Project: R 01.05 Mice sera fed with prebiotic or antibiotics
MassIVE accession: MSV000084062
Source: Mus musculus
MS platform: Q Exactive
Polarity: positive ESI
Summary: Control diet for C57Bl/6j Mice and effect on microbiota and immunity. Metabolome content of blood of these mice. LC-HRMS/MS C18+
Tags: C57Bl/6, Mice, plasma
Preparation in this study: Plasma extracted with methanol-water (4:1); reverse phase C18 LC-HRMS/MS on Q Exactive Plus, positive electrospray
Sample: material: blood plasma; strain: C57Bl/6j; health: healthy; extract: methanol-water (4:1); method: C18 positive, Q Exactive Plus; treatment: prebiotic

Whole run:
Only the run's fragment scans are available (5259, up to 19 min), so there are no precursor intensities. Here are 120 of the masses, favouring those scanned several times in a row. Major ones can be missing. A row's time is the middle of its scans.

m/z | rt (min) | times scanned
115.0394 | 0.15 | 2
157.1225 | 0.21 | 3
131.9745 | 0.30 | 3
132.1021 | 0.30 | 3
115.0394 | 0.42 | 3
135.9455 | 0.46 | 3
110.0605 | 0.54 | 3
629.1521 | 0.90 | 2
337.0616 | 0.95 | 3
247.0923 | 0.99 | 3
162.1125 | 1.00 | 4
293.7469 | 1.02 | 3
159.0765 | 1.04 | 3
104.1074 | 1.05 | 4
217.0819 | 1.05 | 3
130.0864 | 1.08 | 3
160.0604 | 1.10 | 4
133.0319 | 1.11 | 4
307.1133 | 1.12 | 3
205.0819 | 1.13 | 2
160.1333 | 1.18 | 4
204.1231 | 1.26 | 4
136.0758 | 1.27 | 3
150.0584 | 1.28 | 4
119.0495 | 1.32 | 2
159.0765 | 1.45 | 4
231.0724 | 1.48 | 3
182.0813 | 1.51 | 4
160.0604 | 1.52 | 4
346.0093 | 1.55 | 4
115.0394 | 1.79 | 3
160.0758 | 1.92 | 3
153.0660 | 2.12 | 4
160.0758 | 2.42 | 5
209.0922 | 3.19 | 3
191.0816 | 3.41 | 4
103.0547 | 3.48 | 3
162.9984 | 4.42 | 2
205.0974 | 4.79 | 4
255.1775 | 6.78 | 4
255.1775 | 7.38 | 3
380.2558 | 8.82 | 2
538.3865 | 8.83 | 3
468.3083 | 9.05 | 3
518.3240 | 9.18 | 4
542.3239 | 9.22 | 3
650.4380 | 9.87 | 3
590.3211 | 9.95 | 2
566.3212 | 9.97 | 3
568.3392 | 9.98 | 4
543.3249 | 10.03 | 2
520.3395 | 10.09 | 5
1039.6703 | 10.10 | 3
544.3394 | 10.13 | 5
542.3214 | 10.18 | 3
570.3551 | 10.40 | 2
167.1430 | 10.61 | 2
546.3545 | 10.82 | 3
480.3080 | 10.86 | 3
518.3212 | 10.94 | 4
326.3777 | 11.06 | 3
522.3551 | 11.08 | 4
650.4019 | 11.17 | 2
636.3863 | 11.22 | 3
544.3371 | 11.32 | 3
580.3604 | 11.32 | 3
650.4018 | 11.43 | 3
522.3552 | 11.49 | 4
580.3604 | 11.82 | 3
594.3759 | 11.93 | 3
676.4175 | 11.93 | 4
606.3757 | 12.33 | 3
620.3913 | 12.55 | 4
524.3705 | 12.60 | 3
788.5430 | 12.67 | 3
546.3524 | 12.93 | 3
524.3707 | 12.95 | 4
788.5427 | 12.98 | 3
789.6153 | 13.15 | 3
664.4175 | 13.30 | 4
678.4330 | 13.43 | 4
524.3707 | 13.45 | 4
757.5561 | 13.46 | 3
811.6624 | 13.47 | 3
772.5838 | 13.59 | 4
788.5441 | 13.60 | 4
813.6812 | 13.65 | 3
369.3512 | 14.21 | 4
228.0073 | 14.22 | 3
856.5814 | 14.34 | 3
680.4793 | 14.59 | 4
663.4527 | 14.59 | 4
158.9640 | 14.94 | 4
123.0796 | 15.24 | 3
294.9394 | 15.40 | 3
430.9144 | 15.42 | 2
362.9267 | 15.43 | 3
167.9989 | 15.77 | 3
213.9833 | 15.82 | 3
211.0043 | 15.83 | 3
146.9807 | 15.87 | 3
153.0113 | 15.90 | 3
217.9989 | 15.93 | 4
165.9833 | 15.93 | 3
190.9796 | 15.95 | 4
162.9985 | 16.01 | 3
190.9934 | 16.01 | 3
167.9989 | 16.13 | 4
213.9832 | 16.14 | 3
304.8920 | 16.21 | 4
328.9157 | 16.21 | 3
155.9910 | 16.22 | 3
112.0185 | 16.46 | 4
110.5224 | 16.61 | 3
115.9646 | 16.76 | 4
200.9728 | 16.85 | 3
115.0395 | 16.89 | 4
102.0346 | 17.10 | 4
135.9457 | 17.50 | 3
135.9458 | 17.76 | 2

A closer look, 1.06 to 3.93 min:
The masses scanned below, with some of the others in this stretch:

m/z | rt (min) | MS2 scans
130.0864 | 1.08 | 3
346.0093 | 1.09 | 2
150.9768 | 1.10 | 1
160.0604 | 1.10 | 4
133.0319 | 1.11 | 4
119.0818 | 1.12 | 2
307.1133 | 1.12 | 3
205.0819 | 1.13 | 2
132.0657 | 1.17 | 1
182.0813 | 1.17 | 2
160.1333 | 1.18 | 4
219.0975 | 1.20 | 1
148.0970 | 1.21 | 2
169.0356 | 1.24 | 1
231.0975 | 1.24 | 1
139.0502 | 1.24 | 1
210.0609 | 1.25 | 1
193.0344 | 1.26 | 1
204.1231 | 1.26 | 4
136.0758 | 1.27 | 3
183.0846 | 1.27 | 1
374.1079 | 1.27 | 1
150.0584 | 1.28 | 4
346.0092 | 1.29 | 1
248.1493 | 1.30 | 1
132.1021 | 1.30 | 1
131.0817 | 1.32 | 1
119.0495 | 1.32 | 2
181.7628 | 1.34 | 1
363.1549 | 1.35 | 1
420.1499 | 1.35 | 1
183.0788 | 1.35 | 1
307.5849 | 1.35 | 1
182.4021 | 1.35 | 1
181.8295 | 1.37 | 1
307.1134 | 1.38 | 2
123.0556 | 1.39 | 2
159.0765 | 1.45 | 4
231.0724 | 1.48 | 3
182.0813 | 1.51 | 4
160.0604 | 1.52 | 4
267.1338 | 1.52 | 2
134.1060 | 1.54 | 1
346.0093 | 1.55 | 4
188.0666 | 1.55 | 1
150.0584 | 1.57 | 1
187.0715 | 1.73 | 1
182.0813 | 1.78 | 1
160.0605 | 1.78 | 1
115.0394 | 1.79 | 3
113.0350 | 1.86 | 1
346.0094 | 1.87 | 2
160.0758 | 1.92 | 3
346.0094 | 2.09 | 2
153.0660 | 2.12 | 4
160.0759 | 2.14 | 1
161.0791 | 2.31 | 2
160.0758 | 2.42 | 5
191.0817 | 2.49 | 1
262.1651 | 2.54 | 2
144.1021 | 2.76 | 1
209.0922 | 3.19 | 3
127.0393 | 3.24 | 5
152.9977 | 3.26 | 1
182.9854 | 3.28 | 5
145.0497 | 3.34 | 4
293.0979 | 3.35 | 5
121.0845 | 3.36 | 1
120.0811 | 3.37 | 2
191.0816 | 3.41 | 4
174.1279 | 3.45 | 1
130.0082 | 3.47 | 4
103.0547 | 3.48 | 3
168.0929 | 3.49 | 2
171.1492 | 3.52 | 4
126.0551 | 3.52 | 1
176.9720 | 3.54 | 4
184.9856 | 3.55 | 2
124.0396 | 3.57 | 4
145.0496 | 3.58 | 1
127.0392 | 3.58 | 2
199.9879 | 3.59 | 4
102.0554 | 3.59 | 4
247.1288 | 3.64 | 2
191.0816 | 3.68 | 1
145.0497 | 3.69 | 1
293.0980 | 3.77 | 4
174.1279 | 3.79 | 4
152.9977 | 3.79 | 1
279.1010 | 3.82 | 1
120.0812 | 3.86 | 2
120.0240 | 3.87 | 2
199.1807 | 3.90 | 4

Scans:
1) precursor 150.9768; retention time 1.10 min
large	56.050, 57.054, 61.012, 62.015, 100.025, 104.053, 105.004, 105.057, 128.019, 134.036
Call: No formula scored well. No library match.

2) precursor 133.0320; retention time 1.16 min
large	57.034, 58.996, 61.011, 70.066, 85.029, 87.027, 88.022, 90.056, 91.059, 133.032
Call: Losses from the precursor: CH2O2 to 87.027, CH4S to 85.029. Low-mass fragments fit 85.029 C4H5O2+, 57.034 C3H5O+. No formula scored well. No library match.

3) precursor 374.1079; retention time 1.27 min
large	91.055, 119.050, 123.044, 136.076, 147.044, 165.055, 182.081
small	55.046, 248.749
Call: The ion is best explained as C15H20NO10+.
Annotated peaks: 91.055 C7H7+; 119.050 C8H7O+; 123.044 C7H7O2+; 147.044 C9H7O2+; 165.055 C9H9O3+; 182.081 C9H12NO3+

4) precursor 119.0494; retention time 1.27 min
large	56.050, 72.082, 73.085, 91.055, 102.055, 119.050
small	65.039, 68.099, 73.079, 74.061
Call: Best ion formula, uncertain: C8H7O+. Another ion of the same compound would help confirm this. Much of the strong signal is not assigned to this ion.

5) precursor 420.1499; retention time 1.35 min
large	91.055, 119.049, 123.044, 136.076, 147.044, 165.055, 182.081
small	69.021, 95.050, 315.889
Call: Formula only (level 4): ion C17H26NO11+; adduct uncertain.
Annotated peaks: 91.055 C7H7+; 95.050 C6H7O+; 119.049 C8H7O+; 123.044 C7H7O2+; 147.044 C9H7O2+; 165.055 C9H9O3+; 182.081 C9H12NO3+

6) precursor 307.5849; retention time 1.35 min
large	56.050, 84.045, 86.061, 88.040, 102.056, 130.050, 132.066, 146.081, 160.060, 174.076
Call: Low-mass fragments fit 102.056 C4H8NO2+, 88.040 C3H6NO2+, 86.061 C4H8NO+, 84.045 C4H6NO+, 56.050 C3H6N+. No formula scored well. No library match.

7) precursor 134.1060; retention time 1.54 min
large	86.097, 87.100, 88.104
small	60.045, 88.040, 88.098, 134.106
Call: Low-mass fragments fit 86.097 C5H12N+, 60.045 C2H6NO+. No formula scored well. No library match.

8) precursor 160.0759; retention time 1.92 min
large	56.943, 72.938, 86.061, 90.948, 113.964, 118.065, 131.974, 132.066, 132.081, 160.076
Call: Best ion formula, uncertain: C10H10NO+. The call may need more than this one scan. Much of the strong signal is not assigned to this ion.

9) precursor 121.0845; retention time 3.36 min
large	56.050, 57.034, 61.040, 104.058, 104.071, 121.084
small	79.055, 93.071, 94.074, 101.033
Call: Losses from the precursor: NH3 to 104.058, HCN to 94.074. No formula scored well. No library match.

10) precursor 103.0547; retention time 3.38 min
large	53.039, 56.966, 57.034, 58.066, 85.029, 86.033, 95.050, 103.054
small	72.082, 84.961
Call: Best ion formula, uncertain: C8H7+.

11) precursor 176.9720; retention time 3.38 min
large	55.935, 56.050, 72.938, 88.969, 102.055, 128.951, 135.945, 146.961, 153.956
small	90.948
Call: Reads as inorganic or metal-containing ion. This scan alone may not settle the call.

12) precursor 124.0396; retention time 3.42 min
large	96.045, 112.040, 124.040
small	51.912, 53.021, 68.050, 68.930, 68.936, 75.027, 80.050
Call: The ion is C6H6NO2+.
Annotated peaks: 68.050 C4H6N+; 80.050 C5H6N+; 96.045 C5H6NO+; 124.040 precursor
Structure candidates for C6H5NO2 [M+H]+, most likely first: 5-hydroxypyridine-2-carbaldehyde, O=Cc1ccc(O)cn1: 0.06; 3-hydroxypyridine-2-carbaldehyde, O=Cc1ncccc1O: 0.04; 4-oxo-1H-pyridine-2-carbaldehyde, O=Cc1cc(=O)cc[nH]1: 0.04; [1,3]dioxolo[4,5-b]pyridine, c1cnc2c(c1)OCO2: 0.04; something else: 0.82

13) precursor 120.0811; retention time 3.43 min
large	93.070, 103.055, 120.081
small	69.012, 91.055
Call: The ion is C8H10N+.
Annotated peaks: 91.055 C7H7+; 93.070 C7H9+; 103.055 C8H7+; 120.081 precursor

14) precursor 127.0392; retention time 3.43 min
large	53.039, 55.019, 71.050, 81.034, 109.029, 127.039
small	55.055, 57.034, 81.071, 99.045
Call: The ion is C6H7O3+. Class: Pyrans.
Annotated peaks: 53.039 C4H5+; 55.019 C3H3O+; 55.055 C4H7+; 57.034 C3H5O+; 71.050 C4H7O+; 81.034 C5H5O+; 99.045 C5H7O2+; 109.029 C6H5O2+; 127.039 precursor

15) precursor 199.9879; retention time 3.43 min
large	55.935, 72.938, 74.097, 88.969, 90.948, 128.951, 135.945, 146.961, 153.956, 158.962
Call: Reads as inorganic or metal-containing ion.

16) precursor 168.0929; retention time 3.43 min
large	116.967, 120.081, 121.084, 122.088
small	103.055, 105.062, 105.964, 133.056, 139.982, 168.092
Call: Losses from the precursor: CH2O2 to 122.088. Low-mass fragments fit 103.055 C8H7+. No formula scored well. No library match.

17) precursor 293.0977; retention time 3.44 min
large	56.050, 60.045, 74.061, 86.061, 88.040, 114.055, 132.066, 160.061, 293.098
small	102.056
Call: [M+H]+ of EDTA (C10H16N2O8); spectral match. C(C(=O)O)N(CCN(CC(=O)O)CC(=O)O)CC(=O)O. Belongs to Carboxylic acids and derivatives.
Annotated peaks: 56.050 C3H6N+; 60.045 C2H6NO+; 74.061 C3H8NO+; 86.061 C4H8NO+; 88.040 C3H6NO2+; 102.056 C4H8NO2+; 114.055 C5H8NO2+; 132.066 C5H10NO3+; 160.061 C6H10NO4+ (*CCN(CC(=O)O)CC(=O)O); 293.098 precursor

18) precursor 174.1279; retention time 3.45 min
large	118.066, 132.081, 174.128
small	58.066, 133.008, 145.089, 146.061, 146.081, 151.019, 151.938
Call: Likely formula C12H15N ([M+H]+, ion C12H16N+).
Annotated peaks: 58.066 C3H8N+; 118.066 C8H8N+; 132.081 C9H10N+; 145.089 C10H11N+•; 174.128 precursor
Structure candidates for C12H15N [M+H]+, most likely first: 2,2,4-Trimethyl-1,2-dihydroquinoline, CC1=CC(C)(C)Nc2ccccc21: 0.23; something else: 0.77

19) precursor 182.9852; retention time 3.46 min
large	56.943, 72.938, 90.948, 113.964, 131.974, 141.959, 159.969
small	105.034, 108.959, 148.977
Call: Reads as inorganic or metal-containing ion.

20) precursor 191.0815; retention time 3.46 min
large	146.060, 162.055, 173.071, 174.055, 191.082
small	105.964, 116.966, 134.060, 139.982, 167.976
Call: The ion is C10H11N2O2+.
Annotated peaks: 134.060 C8H8NO+; 146.060 C9H8NO+; 162.055 C9H8NO2+; 173.071 C10H9N2O+; 174.055 C10H8NO2+; 191.082 precursor

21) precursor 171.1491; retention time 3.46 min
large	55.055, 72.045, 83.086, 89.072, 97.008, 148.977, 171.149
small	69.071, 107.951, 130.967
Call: Likely formula C9H18N2O ([M+H]+, ion C9H19N2O+).
Annotated peaks: 55.055 C4H7+; 69.071 C5H9+; 72.045 C3H6NO+; 83.086 C6H11+; 89.072 C3H9N2O+; 171.149 precursor
Structure candidates for C9H18N2O [M+H]+, most likely first: 3-Cyclohexyl-1,1-dimethylurea, CN(C)C(=O)NC1CCCCC1: 0.37; something else: 0.63

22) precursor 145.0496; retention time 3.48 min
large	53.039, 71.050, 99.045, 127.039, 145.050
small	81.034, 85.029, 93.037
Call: The ion is C6H9O4+.
Annotated peaks: 53.039 C4H5+; 71.050 C4H7O+; 81.034 C5H5O+; 85.029 C4H5O2+; 99.045 C5H7O2+; 127.039 C6H7O3+; 145.050 precursor

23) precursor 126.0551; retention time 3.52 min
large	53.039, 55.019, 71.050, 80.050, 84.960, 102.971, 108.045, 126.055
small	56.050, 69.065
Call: Likely formula C6H7NO2 ([M+H]+, ion C6H8NO2+).
Annotated peaks: 53.039 C4H5+; 55.019 C3H3O+; 56.050 C3H6N+; 71.050 C4H7O+; 80.050 C5H6N+; 108.045 C6H6NO+; 126.055 precursor
Structure candidates for C6H7NO2 [M+H]+, most likely first: 4-Aminocatechol, Nc1ccc(O)c(O)c1: 0.18; 4-aminobenzene-1,3-diol, Nc1ccc(O)cc1O: 0.09; 3-iminocyclohexane-1,2-dione, N=C1CCCC(=O)C1=O: 0.05; 2-aminobenzene-1,3-diol, Nc1c(O)cccc1O: 0.05; aminohydroquinone, Nc1cc(O)ccc1O: 0.04; something else: 0.59

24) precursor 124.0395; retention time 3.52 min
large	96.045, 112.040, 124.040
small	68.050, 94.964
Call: The ion is C6H6NO2+.
Annotated peaks: 68.050 C4H6N+; 96.045 C5H6NO+; 124.040 precursor
Structure candidates for C6H5NO2 [M+H]+, most likely first: 5-hydroxypyridine-2-carbaldehyde, O=Cc1ccc(O)cn1: 0.07; 3-hydroxypyridine-2-carbaldehyde, O=Cc1ncccc1O: 0.04; 4-oxo-1H-pyridine-2-carbaldehyde, O=Cc1cc(=O)cc[nH]1: 0.04; [1,3]dioxolo[4,5-b]pyridine, c1cnc2c(c1)OCO2: 0.04; something else: 0.81

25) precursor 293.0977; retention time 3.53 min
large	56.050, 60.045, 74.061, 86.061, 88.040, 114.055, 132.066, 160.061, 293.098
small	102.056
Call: [M+H]+ of EDTA (C10H16N2O8); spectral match. C(=O)(O)CN(CCN(CC(=O)O)CC(=O)O)CC(=O)O. Class: Organic acids and derivatives / Carboxylic acids and derivatives.
Annotated peaks: 56.050 C3H6N+; 60.045 C2H6NO+; 74.061 C3H8NO+; 86.061 C4H8NO+; 88.040 C3H6NO2+; 102.056 C4H8NO2+; 114.055 C5H8NO2+; 132.066 C5H10NO3+; 160.061 C6H10NO4+ (*CCN(CC(=O)O)CC(=O)O); 293.098 precursor

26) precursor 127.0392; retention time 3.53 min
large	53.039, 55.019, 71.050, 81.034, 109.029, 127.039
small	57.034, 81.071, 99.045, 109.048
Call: The ion is C6H7O3+. Class: Pyrans.
Annotated peaks: 53.039 C4H5+; 55.019 C3H3O+; 57.034 C3H5O+; 71.050 C4H7O+; 81.034 C5H5O+; 99.045 C5H7O2+; 109.029 C6H5O2+; 127.039 precursor

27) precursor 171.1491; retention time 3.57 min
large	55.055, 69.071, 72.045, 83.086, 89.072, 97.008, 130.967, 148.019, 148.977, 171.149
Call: Likely formula C9H18N2O ([M+H]+, ion C9H19N2O+).
Annotated peaks: 55.055 C4H7+; 69.071 C5H9+; 72.045 C3H6NO+; 83.086 C6H11+; 89.072 C3H9N2O+; 171.149 precursor
Structure candidates for C9H18N2O [M+H]+, most likely first: 3-Cyclohexyl-1,1-dimethylurea, CN(C)C(=O)NC1CCCCC1: 0.37; something else: 0.63

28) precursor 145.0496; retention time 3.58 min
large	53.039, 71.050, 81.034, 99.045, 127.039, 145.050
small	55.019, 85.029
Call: The ion is C6H9O4+.
Annotated peaks: 53.039 C4H5+; 55.019 C3H3O+; 71.050 C4H7O+; 81.034 C5H5O+; 85.029 C4H5O2+; 99.045 C5H7O2+; 127.039 C6H7O3+; 145.050 precursor

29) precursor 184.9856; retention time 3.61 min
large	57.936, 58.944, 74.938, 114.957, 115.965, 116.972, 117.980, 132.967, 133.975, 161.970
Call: Reads as inorganic or metal-containing ion.

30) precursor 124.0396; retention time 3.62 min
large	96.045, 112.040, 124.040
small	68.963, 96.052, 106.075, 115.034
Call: The ion is C6H6NO2+.
Annotated peaks: 96.045 C5H6NO+; 124.040 precursor

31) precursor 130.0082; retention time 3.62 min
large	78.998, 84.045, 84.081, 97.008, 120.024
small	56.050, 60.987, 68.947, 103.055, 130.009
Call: Reads as aluminium adduct ion (AlC3H5NO3+).

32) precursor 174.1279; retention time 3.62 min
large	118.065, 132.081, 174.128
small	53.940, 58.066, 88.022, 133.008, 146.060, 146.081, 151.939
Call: The ion is C12H16N+.
Annotated peaks: 58.066 C3H8N+; 118.065 C8H8N+; 132.081 C9H10N+; 174.128 precursor
Structure candidates for C12H15N [M+H]+, most likely first: 2,2,4-Trimethyl-1,2-dihydroquinoline, CC1=CC(C)(C)Nc2ccccc21: 0.32; something else: 0.68

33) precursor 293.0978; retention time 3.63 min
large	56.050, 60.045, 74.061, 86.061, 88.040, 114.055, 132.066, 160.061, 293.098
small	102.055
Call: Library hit: EDTA; C10H16N2O8; [M+H]+; O=C(O)CN(CCN(CC(=O)O)CC(=O)O)CC(=O)O. Belongs to Carboxylic acids and derivatives.
Annotated peaks: 56.050 C3H6N+; 60.045 C2H6NO+; 74.061 C3H8NO+; 86.061 C4H8NO+; 88.040 C3H6NO2+; 102.055 C4H8NO2+; 114.055 C5H8NO2+; 132.066 C5H10NO3+; 160.061 C6H10NO4+ (*CCN(CC(=O)O)CC(=O)O); 293.098 precursor

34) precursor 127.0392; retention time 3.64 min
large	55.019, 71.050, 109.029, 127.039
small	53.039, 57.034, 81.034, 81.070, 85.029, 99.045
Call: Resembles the [M+H]+ spectrum of 4-Hydroxy-2,5-Dimethylfuran-3(2h)-One (CC1=C(O)C(=O)C(C)O1, m/z 129.0546); the precursor differs by -H2. Ion C6H7O3+, neutral C6H6O3. Probably two fewer hydrogens (one more ring or double bond); the site is not known. The link is tentative.
Annotated peaks: 53.039 C4H5+; 55.019 C3H3O+; 57.034 C3H5O+; 71.050 C4H7O+; 81.034 C5H5O+; 85.029 C4H5O2+; 99.045 C5H7O2+; 109.029 C6H5O2+; 127.039 precursor

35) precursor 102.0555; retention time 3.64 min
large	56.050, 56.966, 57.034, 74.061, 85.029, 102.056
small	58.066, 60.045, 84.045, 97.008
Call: The ion is C4H8NO2+.
Annotated peaks: 56.050 C3H6N+; 57.034 C3H5O+; 60.045 C2H6NO+; 74.061 C3H8NO+; 84.045 C4H6NO+; 85.029 C4H5O2+; 102.056 precursor

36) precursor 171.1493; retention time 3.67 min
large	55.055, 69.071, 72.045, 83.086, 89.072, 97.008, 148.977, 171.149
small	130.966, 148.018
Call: Likely formula C9H18N2O ([M+H]+, ion C9H19N2O+).
Annotated peaks: 55.055 C4H7+; 69.071 C5H9+; 72.045 C3H6NO+; 83.086 C6H11+; 89.072 C3H9N2O+; 171.149 precursor
Structure candidates for C9H18N2O [M+H]+, most likely first: 3-Cyclohexyl-1,1-dimethylurea, CN(C)C(=O)NC1CCCCC1: 0.37; something else: 0.63

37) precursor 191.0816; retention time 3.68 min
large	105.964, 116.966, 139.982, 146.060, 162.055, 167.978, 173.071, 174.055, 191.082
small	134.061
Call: The ion is C10H11N2O2+.
Annotated peaks: 134.061 C8H8NO+; 146.060 C9H8NO+; 162.055 C9H8NO2+; 173.071 C10H9N2O+; 174.055 C10H8NO2+; 191.082 precursor

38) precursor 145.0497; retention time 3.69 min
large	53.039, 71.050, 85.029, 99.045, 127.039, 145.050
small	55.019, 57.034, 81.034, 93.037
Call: The ion is C6H9O4+.
Annotated peaks: 53.039 C4H5+; 55.019 C3H3O+; 57.034 C3H5O+; 71.050 C4H7O+; 81.034 C5H5O+; 85.029 C4H5O2+; 99.045 C5H7O2+; 127.039 C6H7O3+; 145.050 precursor

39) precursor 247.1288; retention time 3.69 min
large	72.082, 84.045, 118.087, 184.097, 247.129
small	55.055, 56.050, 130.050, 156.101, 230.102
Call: Likely gamma-glutamylvaline, CC(C)C(NC(=O)CCC(N)C(=O)O)C(=O)O (C10H18N2O5, [M+H]+). Class: Carboxylic acids and derivatives.
Annotated peaks: 55.055 C4H7+; 72.082 C4H10N+ valine immonium; 84.045 C4H6NO+; 118.087 C5H12NO2+ (*NC(C(=O)O)C(C)C); 130.050 C5H8NO3+ (*C(=O)CCC(N)C(=O)O); 184.097 C9H14NO3+; 230.102 C10H16NO5+; 247.129 precursor
Structure candidates for C10H18N2O5 [M+H]+, most likely first: gamma-glutamylvaline, CC(C)C(NC(=O)CCC(N)C(=O)O)C(=O)O: 0.71; 2-amino-5-[[(1S)-1-carboxybutyl]amino]-5-oxopentanoic acid, CCCC(NC(=O)CCC(N)C(=O)O)C(=O)O: 0.04; something else: 0.25

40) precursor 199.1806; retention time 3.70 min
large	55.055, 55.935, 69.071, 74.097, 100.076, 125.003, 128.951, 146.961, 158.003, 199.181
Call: Best ion formula, uncertain: C11H23N2O+.
Annotated peaks: 55.055 C4H7+; 69.071 C5H9+; 74.097 C4H12N+; 100.076 C5H10NO+; 199.181 precursor
Structure candidates for C11H22N2O [M+H]+, most likely first: 3-cyclohexyl-1,1-diethylurea, CCN(CC)C(=O)NC1CCCCC1: 0.35; something else: 0.65

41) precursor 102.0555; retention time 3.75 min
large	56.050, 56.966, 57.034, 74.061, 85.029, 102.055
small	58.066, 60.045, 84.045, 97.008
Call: Likely formula C4H7NO2 ([M+H]+, ion C4H8NO2+).
Annotated peaks: 56.050 C3H6N+; 57.034 C3H5O+; 58.066 C3H8N+; 60.045 C2H6NO+; 74.061 C3H8NO+; 84.045 C4H6NO+; 85.029 C4H5O2+; 102.055 precursor
Structure candidates for C4H7NO2 [M+H]+, most likely first: Acetoacetamide, CC(=O)CC(N)=O: 0.27; something else: 0.73

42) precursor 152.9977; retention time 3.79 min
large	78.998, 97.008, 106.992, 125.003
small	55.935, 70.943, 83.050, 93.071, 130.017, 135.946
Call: Reads as metal adduct ion.

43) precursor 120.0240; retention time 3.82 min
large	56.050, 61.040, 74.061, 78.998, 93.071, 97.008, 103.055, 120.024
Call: No formula scored well. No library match.

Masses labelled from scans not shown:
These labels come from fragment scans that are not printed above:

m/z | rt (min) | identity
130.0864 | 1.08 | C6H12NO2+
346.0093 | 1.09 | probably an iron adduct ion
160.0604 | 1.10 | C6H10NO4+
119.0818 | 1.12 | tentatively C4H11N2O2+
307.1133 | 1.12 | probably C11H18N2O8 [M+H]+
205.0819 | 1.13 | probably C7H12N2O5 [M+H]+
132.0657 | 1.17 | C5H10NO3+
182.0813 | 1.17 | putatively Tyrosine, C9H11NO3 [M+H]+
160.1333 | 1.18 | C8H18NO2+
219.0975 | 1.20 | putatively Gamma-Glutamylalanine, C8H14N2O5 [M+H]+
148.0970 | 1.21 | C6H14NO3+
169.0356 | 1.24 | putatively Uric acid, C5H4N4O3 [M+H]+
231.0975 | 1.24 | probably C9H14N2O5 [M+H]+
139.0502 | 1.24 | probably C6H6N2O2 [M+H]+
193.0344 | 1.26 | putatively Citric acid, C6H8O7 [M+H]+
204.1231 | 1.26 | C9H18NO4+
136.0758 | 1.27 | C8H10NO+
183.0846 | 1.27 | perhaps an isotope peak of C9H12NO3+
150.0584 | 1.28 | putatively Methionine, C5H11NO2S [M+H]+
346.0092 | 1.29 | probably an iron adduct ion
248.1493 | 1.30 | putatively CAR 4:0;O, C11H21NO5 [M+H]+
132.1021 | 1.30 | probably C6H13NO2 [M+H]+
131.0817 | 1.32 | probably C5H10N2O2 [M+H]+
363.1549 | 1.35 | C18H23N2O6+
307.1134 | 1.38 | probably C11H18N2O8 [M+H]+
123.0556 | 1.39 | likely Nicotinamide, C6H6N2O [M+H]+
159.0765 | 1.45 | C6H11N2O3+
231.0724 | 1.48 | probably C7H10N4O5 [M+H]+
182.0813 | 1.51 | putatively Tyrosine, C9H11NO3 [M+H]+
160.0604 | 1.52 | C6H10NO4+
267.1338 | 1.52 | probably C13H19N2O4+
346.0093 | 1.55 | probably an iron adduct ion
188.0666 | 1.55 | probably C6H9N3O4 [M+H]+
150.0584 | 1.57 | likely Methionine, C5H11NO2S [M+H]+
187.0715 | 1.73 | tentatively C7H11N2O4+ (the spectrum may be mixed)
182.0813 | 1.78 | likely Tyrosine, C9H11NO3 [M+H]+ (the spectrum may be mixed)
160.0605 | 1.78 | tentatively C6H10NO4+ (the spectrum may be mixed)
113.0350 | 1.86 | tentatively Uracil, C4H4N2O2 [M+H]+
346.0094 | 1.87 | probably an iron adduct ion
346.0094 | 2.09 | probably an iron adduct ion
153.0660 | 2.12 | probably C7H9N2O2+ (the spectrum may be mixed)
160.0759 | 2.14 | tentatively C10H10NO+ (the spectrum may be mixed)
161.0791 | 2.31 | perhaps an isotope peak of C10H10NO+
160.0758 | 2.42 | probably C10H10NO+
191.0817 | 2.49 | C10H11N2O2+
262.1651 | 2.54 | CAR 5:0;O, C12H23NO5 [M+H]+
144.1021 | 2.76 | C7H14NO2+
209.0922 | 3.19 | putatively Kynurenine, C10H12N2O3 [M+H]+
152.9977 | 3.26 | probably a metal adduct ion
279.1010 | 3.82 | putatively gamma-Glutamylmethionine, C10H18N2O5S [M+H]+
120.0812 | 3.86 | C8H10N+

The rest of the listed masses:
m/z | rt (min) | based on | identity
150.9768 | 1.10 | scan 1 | no label
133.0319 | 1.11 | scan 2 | no label
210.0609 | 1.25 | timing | probably [M+NH4]+ of the molecule that gives 193.0344 (putatively Citric acid)
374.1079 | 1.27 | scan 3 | C15H20NO10+
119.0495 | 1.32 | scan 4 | tentatively C8H7O+ (the spectrum may be mixed)
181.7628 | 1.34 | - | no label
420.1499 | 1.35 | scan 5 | C17H26NO11+
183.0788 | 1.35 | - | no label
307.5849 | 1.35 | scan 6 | no label
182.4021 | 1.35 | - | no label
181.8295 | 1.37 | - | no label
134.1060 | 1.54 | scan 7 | no label
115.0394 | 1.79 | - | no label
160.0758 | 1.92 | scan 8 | tentatively C10H10NO+ (the spectrum may be mixed)
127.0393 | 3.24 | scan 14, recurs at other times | C6H7O3+ (perhaps background, or a peak's tail)
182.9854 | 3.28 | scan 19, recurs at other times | probably an inorganic or metal-containing ion (perhaps background, or a peak's tail)
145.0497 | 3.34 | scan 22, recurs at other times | C6H9O4+ (perhaps background, or a peak's tail)
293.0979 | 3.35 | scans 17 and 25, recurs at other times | putatively EDTA, C10H16N2O8 [M+H]+, usually a lab contaminant (perhaps background, or a peak's tail)
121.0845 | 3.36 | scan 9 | no label
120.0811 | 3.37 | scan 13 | C8H10N+
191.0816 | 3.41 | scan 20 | C10H11N2O2+
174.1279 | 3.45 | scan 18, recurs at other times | probably C12H15N [M+H]+ (perhaps background, or a peak's tail)
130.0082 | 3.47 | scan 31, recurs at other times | probably an aluminium adduct ion (perhaps background, or a peak's tail)
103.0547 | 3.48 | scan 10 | tentatively C8H7+
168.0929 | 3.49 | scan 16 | no label
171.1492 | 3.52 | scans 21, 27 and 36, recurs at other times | probably C9H18N2O [M+H]+ (perhaps background, or a peak's tail)
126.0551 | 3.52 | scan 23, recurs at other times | probably C6H7NO2 [M+H]+ (perhaps background, or a peak's tail)
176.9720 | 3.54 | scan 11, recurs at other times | probably an inorganic or metal-containing ion (perhaps background, or a peak's tail)
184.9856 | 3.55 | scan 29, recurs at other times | probably an inorganic or metal-containing ion (perhaps background, or a peak's tail)
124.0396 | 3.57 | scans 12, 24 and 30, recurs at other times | C6H6NO2+ (perhaps background, or a peak's tail)
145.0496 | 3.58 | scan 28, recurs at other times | C6H9O4+ (perhaps background, or a peak's tail)
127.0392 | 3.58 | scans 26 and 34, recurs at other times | probably C6H6O3 [M+H]+ (perhaps background, or a peak's tail)
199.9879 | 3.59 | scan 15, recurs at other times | probably an inorganic or metal-containing ion (perhaps background, or a peak's tail)
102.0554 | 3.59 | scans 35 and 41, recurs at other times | probably C4H7NO2 [M+H]+ (perhaps background, or a peak's tail)
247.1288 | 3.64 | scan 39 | likely gamma-glutamylvaline, C10H18N2O5 [M+H]+
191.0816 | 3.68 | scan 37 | C10H11N2O2+
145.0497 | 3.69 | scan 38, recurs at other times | C6H9O4+ (perhaps background, or a peak's tail)
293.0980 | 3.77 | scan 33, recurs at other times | putatively EDTA, C10H16N2O8 [M+H]+, usually a lab contaminant (perhaps background, or a peak's tail)
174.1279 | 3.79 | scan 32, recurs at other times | C12H16N+ (perhaps background, or a peak's tail)
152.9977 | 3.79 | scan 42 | probably a metal adduct ion
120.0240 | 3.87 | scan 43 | no label
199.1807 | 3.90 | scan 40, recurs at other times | tentatively C11H23N2O+ (perhaps background, or a peak's tail)

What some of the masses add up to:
- At 1.26 min, 2 masses probably come from one molecule, putatively Citric acid (C6H8O7): 193.0344 [M+H]+ and 210.0609 [M+NH4]+.